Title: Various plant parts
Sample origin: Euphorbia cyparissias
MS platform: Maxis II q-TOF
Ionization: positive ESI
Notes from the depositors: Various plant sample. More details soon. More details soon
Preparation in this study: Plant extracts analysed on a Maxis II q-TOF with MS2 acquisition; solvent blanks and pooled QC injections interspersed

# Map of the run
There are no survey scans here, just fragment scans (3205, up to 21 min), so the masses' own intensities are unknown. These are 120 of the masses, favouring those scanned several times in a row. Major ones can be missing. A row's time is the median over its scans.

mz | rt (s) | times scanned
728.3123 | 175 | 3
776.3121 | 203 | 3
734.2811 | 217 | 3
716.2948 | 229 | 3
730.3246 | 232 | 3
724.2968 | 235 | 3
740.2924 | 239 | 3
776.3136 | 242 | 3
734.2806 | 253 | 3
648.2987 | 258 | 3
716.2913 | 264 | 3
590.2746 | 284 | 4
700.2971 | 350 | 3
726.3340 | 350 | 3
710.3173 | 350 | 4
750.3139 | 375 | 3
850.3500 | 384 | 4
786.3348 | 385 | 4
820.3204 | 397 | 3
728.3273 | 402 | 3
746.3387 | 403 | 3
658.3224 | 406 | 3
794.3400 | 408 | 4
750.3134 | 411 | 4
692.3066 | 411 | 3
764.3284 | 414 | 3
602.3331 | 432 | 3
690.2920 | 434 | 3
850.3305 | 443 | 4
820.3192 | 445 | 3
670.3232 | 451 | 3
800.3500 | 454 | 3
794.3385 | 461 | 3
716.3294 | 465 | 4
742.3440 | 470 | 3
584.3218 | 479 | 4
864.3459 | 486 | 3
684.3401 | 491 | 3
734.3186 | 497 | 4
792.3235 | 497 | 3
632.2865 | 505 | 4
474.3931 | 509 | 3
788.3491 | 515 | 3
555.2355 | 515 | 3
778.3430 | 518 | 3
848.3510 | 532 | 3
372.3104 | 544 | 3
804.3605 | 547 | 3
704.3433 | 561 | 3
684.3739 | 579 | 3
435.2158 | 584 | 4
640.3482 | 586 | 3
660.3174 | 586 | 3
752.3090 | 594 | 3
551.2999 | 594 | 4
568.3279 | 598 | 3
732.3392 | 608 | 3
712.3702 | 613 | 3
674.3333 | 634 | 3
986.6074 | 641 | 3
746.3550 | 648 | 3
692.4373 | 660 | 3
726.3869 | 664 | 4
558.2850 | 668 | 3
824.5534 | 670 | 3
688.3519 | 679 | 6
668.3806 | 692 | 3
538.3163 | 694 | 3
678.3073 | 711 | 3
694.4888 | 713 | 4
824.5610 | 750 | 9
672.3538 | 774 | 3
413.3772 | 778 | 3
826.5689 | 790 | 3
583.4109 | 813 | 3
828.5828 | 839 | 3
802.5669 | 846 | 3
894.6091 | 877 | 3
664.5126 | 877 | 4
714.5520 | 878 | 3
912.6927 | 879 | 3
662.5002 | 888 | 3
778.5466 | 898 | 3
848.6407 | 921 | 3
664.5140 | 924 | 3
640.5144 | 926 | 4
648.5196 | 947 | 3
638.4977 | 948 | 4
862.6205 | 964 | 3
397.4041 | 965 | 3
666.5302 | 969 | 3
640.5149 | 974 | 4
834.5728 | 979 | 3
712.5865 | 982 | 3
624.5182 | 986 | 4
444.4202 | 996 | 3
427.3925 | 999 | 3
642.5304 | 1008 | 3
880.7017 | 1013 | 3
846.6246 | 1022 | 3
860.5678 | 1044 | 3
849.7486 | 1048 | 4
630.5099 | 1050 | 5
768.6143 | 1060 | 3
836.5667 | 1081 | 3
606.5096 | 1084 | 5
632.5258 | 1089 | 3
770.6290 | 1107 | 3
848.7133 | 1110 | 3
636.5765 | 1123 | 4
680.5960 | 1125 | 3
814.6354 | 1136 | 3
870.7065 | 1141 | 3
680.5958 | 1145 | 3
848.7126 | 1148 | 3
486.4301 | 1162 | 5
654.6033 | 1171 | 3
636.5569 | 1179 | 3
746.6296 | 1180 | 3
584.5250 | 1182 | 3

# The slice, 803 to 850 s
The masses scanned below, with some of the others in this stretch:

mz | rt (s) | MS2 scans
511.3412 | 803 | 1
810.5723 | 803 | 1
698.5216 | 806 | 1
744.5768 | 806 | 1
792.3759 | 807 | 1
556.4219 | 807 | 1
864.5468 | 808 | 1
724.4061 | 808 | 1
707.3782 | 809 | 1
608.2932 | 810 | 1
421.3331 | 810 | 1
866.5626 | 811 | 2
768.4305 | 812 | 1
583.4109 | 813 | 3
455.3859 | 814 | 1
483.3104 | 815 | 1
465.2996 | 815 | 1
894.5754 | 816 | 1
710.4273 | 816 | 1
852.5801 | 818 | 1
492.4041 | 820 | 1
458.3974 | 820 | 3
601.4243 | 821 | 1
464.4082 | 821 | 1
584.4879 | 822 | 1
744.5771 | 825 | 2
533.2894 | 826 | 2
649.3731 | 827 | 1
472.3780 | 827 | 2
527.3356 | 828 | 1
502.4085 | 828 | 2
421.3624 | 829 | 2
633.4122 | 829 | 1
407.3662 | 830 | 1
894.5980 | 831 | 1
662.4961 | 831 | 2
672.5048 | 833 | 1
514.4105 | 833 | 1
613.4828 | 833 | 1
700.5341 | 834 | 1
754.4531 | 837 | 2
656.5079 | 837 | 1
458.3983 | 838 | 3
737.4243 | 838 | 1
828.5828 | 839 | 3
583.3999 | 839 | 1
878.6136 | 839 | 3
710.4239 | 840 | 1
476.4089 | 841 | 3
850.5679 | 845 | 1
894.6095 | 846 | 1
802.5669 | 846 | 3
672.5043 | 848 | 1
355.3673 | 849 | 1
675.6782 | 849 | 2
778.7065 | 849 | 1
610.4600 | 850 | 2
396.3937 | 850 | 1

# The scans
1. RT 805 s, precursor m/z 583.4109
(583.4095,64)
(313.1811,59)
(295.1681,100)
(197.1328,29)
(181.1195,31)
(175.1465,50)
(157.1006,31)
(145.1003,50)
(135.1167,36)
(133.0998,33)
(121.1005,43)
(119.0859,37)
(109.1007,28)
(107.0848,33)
The ion is C40H55O3+. This scan alone may not settle the call. Estimated probability 0.94.

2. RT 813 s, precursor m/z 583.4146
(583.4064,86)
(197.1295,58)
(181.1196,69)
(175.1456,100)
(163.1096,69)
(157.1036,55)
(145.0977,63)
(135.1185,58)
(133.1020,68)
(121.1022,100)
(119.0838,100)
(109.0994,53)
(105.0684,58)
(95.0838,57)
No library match. No confident formula. Fragments with one fitting formula: 133.1020 C10H13+, 121.1022 C9H13+.

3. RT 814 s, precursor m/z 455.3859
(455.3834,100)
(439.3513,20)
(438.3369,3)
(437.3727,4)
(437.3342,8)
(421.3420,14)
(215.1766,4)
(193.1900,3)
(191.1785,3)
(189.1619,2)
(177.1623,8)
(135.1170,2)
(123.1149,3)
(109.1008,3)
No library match. No confident formula. Fragments with one fitting formula: 135.1170 C10H15+, 109.1008 C8H13+.

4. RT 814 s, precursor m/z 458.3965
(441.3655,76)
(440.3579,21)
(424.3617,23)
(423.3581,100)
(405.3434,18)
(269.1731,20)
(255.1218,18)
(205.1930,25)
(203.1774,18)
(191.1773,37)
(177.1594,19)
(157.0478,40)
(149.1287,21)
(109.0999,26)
The ion is C30H52NO2+. This scan alone may not settle the call.

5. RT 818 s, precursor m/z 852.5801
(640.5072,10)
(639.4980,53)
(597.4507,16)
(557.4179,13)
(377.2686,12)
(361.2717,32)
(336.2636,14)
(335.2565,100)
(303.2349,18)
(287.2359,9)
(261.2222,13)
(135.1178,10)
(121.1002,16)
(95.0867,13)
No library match. No confident formula. Fragments with one fitting formula: 135.1178 C10H15+, 95.0867 C7H11+.

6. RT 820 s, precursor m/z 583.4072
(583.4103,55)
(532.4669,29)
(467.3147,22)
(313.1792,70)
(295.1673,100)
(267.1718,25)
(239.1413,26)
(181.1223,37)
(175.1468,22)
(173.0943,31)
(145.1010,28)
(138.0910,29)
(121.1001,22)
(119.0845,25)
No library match. No confident formula. Fragments with one fitting formula: 145.1010 C11H13+.

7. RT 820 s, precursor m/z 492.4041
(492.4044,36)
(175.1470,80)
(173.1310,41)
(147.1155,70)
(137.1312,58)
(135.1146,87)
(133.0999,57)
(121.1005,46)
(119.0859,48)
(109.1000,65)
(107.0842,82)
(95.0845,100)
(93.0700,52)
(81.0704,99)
Fragment formulas: 95.0845 C7H11+, 81.0704 C6H9+. C30H54NO4+; most likely C30H50O4 as [M+NH4]+. No structure assigned. Estimated probability 0.79.
Candidates for C30H50O4 [M+NH4]+, with the chance of each:
34% eichlerianic acid, C=C(C)C1CCC2(C)C(CCC3C(C4(C)CCC(C(C)(C)O)O4)CCC32C)C1(C)CCC(=O)O
5% CC(C)=CCCC(C)=CCCC(C)=CCCC=C(C)CC=CC1(C)CCC(C(C)(C)OO)OO1
5% C=C(C)C(=O)CCC(C)(O)C1CCC2(C)C1C(O)CC1C3(C)CCC(O)C(C)(C)C3CCC12C
56% none of these

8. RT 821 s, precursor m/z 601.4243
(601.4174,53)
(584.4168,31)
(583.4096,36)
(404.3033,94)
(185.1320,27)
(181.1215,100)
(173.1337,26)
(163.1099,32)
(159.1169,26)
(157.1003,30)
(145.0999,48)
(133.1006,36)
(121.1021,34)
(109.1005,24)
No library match. No confident formula. Fragments with one fitting formula: 173.1337 C13H17+, 159.1169 C12H15+, 121.1021 C9H13+.

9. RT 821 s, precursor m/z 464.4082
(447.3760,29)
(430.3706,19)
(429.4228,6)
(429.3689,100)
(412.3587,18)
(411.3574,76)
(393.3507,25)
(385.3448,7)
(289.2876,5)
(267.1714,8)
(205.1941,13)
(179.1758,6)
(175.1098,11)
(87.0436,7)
Best ion formula, uncertain: C29H54NO3+. This ion alone may not settle the call.

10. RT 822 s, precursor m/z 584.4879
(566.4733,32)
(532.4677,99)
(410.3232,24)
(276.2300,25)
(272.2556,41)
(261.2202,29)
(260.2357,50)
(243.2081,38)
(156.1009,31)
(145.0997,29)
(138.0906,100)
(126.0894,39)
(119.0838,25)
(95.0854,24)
C34H66NO6+; most likely C34H65NO6 as [M+H]+. No structure assigned. Estimated probability 0.90.

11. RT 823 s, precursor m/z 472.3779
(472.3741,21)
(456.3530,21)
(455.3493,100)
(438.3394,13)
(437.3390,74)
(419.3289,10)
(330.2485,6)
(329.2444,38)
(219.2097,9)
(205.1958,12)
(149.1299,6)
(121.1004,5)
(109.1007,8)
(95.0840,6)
Assigned product ions: 455.3493 C30H47O3+, 437.3390 C30H45O2+, 419.3289 C30H43O+, 205.1958 C15H25+. C30H50NO3+; most likely C30H46O3 as [M+NH4]+. No structure assigned. Estimated probability 0.86.

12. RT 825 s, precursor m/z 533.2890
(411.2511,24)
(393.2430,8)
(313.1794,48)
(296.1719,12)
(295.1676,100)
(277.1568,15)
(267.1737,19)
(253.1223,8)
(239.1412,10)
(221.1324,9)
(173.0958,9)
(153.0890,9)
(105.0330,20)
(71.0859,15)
Peaks explained: 411.2511 C26H35O4+, 313.1794 C20H25O3+, 295.1676 C20H23O2+, 277.1568 C20H21O+, 267.1737 C19H23O+, 105.0330 C7H5O+. The ion is C33H41O6+. Estimated probability 0.98.

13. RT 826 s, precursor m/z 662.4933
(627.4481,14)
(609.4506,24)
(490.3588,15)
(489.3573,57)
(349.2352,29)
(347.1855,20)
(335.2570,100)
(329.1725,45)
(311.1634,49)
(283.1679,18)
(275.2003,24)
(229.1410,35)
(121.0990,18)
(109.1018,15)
Best ion formula, uncertain: C39H68NO7+.

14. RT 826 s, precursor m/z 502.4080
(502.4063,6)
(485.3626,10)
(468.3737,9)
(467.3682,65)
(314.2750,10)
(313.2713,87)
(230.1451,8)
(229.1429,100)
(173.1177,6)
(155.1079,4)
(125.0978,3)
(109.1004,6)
Peaks explained: 313.2713 C19H37O3+, 229.1429 C12H21O4+, 109.1004 C8H13+. Best ion formula, uncertain: C28H56NO6+.

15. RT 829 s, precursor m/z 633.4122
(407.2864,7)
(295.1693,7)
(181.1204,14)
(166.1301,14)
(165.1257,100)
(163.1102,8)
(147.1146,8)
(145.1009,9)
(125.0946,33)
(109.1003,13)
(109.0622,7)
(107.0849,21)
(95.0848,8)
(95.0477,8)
Best ion formula, uncertain: C38H58NaO6+. This ion alone may not settle the call. Estimated probability 0.63.

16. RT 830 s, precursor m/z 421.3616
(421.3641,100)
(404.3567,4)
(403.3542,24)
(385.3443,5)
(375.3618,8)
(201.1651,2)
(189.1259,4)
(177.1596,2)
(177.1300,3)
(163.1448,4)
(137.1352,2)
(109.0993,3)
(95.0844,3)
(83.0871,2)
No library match. Formula candidates: C25H50NaO3+ 0.09.

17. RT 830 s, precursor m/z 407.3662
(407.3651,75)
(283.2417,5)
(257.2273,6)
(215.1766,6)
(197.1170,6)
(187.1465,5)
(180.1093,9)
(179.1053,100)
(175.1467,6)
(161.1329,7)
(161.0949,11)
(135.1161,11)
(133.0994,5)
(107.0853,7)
The ion is C30H47+. This scan alone may not settle the call. Some main peaks are unassigned, so the spectrum may be mixed.

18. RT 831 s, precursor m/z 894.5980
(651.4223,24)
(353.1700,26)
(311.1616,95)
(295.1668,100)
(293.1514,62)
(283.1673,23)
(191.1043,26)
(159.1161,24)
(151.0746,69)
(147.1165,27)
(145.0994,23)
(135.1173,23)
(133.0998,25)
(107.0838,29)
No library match. No confident formula. Fragments with one fitting formula: 147.1165 C11H15+, 135.1173 C10H15+.

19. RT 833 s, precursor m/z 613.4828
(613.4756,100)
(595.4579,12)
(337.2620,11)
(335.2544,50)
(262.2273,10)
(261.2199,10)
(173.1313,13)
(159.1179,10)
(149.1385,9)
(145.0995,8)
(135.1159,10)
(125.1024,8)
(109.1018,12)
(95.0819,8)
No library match. No confident formula. Fragments with one fitting formula: 159.1179 C12H15+, 149.1385 C5H17N4O+, 109.1018 C8H13+.

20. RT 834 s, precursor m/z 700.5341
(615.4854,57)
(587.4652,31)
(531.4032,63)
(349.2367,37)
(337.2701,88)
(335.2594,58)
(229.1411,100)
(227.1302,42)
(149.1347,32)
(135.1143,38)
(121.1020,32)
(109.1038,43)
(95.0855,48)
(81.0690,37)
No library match. No confident formula. Fragments with one fitting formula: 121.1020 C9H13+, 95.0855 C7H11+.

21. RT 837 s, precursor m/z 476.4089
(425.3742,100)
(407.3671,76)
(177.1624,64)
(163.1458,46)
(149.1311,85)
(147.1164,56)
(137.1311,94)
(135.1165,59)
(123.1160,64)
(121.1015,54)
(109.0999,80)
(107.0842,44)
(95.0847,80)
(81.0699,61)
Assigned ions: 177.1624 C13H21+, 123.1160 C9H15+, 109.0999 C8H13+, 95.0847 C7H11+. C30H54NO3+; most likely C30H50O3 as [M+NH4]+. No structure assigned. Estimated probability 0.94.

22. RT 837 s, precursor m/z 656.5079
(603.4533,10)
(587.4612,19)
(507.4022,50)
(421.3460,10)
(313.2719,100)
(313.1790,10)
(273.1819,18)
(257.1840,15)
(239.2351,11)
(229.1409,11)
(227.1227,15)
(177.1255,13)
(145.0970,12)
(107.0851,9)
Peaks explained: 507.4022 C31H55O5+, 313.2719 C19H37O3+, 313.1790 C20H25O3+, 239.2351 C16H31O+. Best ion formula, uncertain: C37H70NO8+. Estimated probability 0.60.
Candidates for C37H66O8 [M+NH4]+, with the chance of each:
14% Bullatalicin, CCCCCCCCCCC(O)C1CCC(C(O)CCC(O)C2CCC(CCCCCCCC(O)CC3=CC(C)OC3=O)O2)O1
5% Mucocin, CCCCCCCCCCC1OC(C(O)CCC(O)C2CCC(CCCCCCCC(O)CC3=CC(C)OC3=O)O2)CCC1O
81% none of these

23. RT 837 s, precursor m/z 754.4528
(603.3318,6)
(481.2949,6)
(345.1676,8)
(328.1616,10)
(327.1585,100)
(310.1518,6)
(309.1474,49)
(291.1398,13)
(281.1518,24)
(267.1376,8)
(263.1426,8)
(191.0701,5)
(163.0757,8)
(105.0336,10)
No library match. Formula candidates: C43H64NO10+ 0.19.

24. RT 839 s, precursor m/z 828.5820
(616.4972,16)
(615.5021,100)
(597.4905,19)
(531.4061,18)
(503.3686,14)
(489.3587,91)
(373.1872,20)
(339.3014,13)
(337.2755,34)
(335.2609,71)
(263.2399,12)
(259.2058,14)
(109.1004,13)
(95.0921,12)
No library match. No confident formula.

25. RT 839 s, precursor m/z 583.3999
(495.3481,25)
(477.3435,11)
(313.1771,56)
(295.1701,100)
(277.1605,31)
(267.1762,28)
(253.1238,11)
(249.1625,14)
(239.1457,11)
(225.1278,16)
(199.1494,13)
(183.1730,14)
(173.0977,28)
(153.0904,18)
Assigned product ions: 495.3481 C32H47O4+, 295.1701 C20H23O2+, 277.1605 C20H21O+, 267.1762 C19H23O+. Best ion formula, uncertain: C36H55O6+. Estimated probability 0.84.

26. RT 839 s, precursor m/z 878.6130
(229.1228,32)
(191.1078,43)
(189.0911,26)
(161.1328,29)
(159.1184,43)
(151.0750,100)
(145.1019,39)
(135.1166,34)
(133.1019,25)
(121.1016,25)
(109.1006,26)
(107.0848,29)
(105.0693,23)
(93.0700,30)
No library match. No confident formula. Fragments with one fitting formula: 161.1328 C12H17+, 145.1019 C11H13+, 135.1166 C10H15+, 121.1016 C9H13+, 93.0700 C7H9+.

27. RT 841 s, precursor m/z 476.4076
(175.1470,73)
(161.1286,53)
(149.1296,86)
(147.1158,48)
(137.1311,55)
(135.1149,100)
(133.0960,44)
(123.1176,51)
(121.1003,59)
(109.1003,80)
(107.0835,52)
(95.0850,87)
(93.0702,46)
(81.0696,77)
Assigned ions: 175.1470 C13H19+, 123.1176 C9H15+, 121.1003 C9H13+, 109.1003 C8H13+, 95.0850 C7H11+, 81.0696 C6H9+. C30H54NO3+; most likely C30H50O3 as [M+NH4]+. No structure assigned.

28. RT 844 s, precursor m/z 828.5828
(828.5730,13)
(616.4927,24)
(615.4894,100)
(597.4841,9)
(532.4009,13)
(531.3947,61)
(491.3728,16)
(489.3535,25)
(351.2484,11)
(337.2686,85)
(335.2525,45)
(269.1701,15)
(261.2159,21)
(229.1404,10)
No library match. No confident formula.

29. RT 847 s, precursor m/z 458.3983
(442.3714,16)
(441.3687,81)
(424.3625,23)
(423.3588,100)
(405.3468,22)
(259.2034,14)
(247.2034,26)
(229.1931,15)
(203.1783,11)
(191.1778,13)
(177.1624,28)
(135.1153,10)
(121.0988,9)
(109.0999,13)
The ion is C30H52NO2+. This scan alone may not settle the call.

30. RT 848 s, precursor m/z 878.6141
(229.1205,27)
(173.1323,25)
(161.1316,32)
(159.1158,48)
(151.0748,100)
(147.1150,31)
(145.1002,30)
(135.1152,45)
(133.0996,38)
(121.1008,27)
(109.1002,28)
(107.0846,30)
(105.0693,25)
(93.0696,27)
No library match. No confident formula. Fragments with one fitting formula: 173.1323 C13H17+, 121.1008 C9H13+, 93.0696 C7H9+.

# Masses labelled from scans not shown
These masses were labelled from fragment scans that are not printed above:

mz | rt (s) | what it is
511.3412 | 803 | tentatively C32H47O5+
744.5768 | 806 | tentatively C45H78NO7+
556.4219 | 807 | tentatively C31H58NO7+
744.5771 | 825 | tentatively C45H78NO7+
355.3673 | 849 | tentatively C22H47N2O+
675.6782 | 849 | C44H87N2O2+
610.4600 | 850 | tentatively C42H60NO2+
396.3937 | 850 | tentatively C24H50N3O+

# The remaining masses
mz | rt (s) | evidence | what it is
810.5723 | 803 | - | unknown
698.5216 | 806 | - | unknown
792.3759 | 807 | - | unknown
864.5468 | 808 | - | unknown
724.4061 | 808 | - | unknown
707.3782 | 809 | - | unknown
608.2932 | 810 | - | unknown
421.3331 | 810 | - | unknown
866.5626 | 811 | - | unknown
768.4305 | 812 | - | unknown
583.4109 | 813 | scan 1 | probably C40H55O3+
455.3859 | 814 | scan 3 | unknown
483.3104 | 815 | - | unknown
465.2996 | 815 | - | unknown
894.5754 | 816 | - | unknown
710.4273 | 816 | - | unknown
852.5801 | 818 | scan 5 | unknown
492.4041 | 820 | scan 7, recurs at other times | probably C30H50O4 [M+NH4]+ (perhaps background, or a peak's tail)
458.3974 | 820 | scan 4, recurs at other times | probably C30H52NO2+ (perhaps background, or a peak's tail)
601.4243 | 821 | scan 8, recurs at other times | unknown (perhaps background, or a peak's tail)
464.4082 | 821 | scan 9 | tentatively C29H54NO3+
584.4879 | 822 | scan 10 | probably C34H65NO6 [M+H]+
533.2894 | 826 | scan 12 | C33H41O6+
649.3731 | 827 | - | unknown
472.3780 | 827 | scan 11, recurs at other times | probably C30H46O3 [M+NH4]+ (perhaps background, or a peak's tail)
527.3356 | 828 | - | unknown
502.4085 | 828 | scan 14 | tentatively C28H56NO6+
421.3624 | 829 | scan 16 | unknown
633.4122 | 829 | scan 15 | tentatively C38H58NaO6+
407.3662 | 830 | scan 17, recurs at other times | probably C30H47+ (the spectrum may be mixed) (perhaps background, or a peak's tail)
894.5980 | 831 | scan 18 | unknown
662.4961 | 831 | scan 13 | tentatively C39H68NO7+
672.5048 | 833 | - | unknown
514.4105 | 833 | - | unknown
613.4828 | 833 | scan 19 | unknown
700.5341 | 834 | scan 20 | unknown
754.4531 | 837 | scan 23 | unknown
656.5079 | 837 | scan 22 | tentatively C37H70NO8+
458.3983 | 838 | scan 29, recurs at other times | probably C30H52NO2+ (perhaps background, or a peak's tail)
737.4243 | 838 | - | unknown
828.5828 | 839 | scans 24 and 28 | unknown
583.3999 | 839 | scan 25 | tentatively C36H55O6+
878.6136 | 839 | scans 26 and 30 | unknown
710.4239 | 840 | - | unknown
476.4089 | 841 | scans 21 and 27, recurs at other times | probably C30H50O3 [M+NH4]+ (perhaps background, or a peak's tail)
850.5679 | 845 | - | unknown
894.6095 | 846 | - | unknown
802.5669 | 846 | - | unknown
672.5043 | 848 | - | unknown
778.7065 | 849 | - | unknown